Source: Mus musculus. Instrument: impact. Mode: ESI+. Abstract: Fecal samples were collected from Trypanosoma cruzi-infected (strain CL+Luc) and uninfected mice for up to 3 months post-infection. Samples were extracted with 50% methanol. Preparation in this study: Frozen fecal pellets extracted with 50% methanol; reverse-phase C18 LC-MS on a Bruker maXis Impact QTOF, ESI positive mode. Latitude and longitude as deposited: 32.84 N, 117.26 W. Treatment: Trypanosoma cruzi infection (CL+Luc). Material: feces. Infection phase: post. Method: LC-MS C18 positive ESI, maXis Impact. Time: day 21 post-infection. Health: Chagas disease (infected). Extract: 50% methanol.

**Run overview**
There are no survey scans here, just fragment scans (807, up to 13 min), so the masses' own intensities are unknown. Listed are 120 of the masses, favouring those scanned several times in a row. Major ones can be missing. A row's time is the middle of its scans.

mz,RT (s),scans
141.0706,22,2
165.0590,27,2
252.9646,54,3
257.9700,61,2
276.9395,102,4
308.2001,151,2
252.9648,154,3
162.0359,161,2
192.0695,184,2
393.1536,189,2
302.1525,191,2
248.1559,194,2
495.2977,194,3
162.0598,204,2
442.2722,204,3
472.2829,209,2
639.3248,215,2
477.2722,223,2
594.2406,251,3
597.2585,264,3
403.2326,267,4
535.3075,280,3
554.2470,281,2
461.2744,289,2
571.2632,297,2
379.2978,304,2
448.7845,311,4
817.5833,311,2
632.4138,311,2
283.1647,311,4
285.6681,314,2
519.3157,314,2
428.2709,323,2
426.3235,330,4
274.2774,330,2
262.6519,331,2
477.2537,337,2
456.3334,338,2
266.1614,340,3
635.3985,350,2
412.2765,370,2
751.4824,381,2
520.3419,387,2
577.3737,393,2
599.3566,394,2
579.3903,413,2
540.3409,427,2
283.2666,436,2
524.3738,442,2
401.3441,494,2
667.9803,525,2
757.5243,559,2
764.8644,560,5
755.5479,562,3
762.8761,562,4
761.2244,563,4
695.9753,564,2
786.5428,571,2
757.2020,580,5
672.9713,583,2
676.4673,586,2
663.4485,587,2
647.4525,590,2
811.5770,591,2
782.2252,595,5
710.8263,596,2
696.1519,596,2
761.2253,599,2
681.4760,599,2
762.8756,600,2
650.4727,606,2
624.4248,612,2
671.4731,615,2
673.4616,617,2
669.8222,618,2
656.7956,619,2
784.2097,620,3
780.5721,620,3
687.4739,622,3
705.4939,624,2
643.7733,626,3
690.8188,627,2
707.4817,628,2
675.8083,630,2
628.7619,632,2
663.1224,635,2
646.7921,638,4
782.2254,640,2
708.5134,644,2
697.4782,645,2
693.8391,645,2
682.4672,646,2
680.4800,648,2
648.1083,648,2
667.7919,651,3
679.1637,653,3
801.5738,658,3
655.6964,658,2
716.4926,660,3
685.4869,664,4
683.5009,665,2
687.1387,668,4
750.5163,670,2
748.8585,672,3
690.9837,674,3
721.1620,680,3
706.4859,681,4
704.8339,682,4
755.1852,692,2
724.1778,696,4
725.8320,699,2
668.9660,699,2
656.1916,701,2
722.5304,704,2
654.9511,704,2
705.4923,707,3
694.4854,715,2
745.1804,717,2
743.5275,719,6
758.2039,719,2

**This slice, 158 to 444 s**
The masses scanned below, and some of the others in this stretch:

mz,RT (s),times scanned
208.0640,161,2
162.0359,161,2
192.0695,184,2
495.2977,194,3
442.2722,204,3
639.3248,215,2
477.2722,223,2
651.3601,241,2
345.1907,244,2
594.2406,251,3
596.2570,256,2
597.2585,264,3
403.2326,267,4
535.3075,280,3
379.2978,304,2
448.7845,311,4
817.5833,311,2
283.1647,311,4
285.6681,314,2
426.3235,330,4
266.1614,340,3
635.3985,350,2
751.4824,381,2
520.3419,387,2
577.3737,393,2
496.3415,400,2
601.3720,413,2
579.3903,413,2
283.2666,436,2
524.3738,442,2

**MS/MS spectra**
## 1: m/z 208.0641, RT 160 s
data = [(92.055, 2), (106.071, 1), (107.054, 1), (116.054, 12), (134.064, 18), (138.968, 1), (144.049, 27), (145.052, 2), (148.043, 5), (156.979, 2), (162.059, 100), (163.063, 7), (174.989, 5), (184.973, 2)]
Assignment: C7H14NO4S+; most likely C7H13NO4S as [M+H]+. No structure assigned. Estimated probability 0.83. Likely class: Carboxylic acids and derivatives.
Peak assignments:
  162.059 C6H12NO2S+
  148.043 C5H10NO2S+
  144.049 C6H10NOS+
  134.064 C5H12NOS+
  116.054 C5H10NS+

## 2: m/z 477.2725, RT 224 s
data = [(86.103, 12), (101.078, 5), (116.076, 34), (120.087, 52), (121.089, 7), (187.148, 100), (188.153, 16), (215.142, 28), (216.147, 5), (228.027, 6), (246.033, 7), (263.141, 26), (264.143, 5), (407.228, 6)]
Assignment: C24H37N4O6+; most likely C24H36N4O6 as [M+H]+. No structure assigned. Estimated probability 0.98. Likely class: Polypeptides.
Peak assignments:
  407.228 C20H31N4O5+
  263.141 C14H19N2O3+
  228.027 C7H6N3O6+
  187.148 C14H19+
Chance of each structure for C24H36N4O6 [M+H]+:
  CCC(C)C(NC(=O)C(N)C(C)O)C(=O)NC(Cc1ccccc1)C(=O)N1CCCC1C(=O)O (in silico) (13%)
  CC(C)CC(NC(=O)C(N)C(C)O)C(=O)NC(Cc1ccccc1)C(=O)N1CCCC1C(=O)O (in silico) (8%)
  not listed (79%)

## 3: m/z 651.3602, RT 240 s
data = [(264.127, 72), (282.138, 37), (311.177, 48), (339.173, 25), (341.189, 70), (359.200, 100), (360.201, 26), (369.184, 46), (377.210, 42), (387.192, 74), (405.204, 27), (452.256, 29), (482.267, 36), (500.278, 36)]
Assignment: C32H51N4O10+; most likely C32H50N4O10 as [M+H]+. No structure assigned. Estimated probability 0.94. Likely class: Carboxylic acids and derivatives.
Peak assignments:
  500.278 C27H38N3O6+
  377.210 C20H29N2O5+
  369.184 C21H25N2O4+
  359.200 C20H27N2O4+
  311.177 C19H23N2O2+
Chance of each structure for C32H50N4O10 [M+H]+:
  CC(C)CC(NC(=O)C(Cc1ccccc1)NCC(=O)C(O)C(O)C(O)CO)C(=O)NC(CC(C)C)C(=O)N1CCCC1C(=O)O (in silico) (18%)
  not listed (82%)

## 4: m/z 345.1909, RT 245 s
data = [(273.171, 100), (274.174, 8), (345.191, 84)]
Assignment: C15H30NaO7+; most likely C15H30O7 as [M+Na]+. No structure assigned. Estimated probability 0.98.
Chance of each structure for C15H30O7 [M+Na]+:
  CC(O)COC(C)COC(C)COC(C)COCCC(=O)O (22%)
  CC(O)COC(C)COC(C)COC(C)COC(C)C(=O)O (in silico) (12%)
  CCCCOCCOCCOCCOCCOCCC(=O)O (7%)
  not listed (59%)

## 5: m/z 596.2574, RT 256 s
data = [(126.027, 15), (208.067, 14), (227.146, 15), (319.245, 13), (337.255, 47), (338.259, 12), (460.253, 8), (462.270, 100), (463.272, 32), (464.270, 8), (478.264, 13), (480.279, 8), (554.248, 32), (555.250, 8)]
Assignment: C26H46NO10S2+; most likely C26H45NO10S2 as [M+H]+. No structure assigned. Estimated probability 0.86.
Peak assignments:
  554.248 C24H44NO9S2+
Chance of each structure for C26H45NO10S2 [M+H]+:
  3-Sulfocholyltaurine, CC(CCC(=O)NCCS(=O)(=O)O)C1CCC2C3C(O)CC4CC(OS(=O)(=O)O)CCC4(C)C3CC(O)C12C (45%)
  CC(CCC(=O)NCCS(=O)(=O)O)C1CCC2C3C(OS(=O)(=O)O)CC4CC(O)CCC4(C)C3CC(O)C12C (7%)
  not listed (48%)

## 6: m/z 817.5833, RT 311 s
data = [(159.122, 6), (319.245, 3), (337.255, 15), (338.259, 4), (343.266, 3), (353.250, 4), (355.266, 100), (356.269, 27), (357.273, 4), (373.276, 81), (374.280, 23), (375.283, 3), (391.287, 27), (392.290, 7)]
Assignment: Best ion formula, uncertain: C48H81O10+. Estimated probability 0.72.
Peak assignments:
  391.287 C24H39O4+
  373.276 C24H37O3+
  355.266 C24H35O2+
  353.250 C24H33O2+
  337.255 C24H33O+

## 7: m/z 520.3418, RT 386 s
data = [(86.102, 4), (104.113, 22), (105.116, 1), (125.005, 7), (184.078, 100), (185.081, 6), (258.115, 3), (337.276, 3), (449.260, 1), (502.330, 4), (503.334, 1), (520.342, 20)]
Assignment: LPC 18:2, C26H50NO7P, [M+H]+ (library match).
Peak assignments:
  520.342 precursor
  502.330 C26H49NO6P+
  184.078 C12H10NO+

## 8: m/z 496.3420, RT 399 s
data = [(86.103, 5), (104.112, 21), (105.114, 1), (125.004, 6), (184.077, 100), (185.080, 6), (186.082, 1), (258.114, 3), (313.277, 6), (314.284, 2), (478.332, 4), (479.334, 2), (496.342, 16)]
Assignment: The ion is C24H51NO7P+. Estimated probability 0.99. Likely class: Glycerophospholipids.
Peak assignments:
  496.342 precursor
  313.277 C19H37O3+
  184.077 C12H10NO+

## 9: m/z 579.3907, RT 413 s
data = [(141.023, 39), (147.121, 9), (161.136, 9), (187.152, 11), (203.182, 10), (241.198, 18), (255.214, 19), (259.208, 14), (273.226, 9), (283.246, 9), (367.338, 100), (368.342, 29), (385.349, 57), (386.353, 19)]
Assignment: The ion is C33H55O8+. Estimated probability 0.99. Likely class: Steroids and steroid derivatives.
Peak assignments:
  385.349 C27H45O+
  367.338 C27H43+
  283.246 C21H31+
  259.208 C18H27O+
  255.214 C19H27+
  241.198 C18H25+
  203.182 C15H23+

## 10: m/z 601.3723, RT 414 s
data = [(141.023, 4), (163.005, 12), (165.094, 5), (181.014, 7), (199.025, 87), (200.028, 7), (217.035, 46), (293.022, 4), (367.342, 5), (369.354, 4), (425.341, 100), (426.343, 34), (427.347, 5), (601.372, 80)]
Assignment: The ion is C33H54NaO8+. This ion alone may not settle the call. Estimated probability 0.97.
Peak assignments:
  601.372 precursor
  425.341 C27H46NaO2+
  217.035 C8H9O7+
  199.025 C8H7O6+
  181.014 C8H5O5+

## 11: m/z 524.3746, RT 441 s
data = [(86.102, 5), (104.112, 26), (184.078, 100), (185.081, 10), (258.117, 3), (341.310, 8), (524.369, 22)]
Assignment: The ion is C26H55NO7P+. Estimated probability 1.00.
Peak assignments:
  524.369 precursor
  184.078 C12H10NO+

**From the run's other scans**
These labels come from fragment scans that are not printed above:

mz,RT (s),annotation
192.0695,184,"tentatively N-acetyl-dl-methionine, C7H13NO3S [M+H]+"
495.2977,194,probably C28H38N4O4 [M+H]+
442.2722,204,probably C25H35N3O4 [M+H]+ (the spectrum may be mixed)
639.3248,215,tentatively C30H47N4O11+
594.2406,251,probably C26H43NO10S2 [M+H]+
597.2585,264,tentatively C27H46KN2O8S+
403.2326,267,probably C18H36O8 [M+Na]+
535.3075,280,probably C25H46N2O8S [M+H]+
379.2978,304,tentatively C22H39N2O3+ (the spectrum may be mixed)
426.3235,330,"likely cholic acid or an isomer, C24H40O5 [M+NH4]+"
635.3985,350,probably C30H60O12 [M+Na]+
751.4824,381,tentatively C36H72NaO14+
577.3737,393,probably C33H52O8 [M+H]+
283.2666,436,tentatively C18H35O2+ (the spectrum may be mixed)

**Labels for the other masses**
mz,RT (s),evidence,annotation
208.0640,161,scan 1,probably C7H13NO4S [M+H]+
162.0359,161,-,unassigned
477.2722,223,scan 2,probably C24H36N4O6 [M+H]+
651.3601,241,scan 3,probably C32H50N4O10 [M+H]+
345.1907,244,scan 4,probably C15H30O7 [M+Na]+
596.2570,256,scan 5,probably C26H45NO10S2 [M+H]+
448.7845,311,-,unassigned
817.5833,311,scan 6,tentatively C48H81O10+
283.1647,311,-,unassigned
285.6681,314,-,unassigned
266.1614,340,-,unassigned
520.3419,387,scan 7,"putatively LPC 18:2, C26H50NO7P [M+H]+"
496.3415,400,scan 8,C24H51NO7P+
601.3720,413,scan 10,probably C33H54NaO8+
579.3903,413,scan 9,C33H55O8+
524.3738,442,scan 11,C26H55NO7P+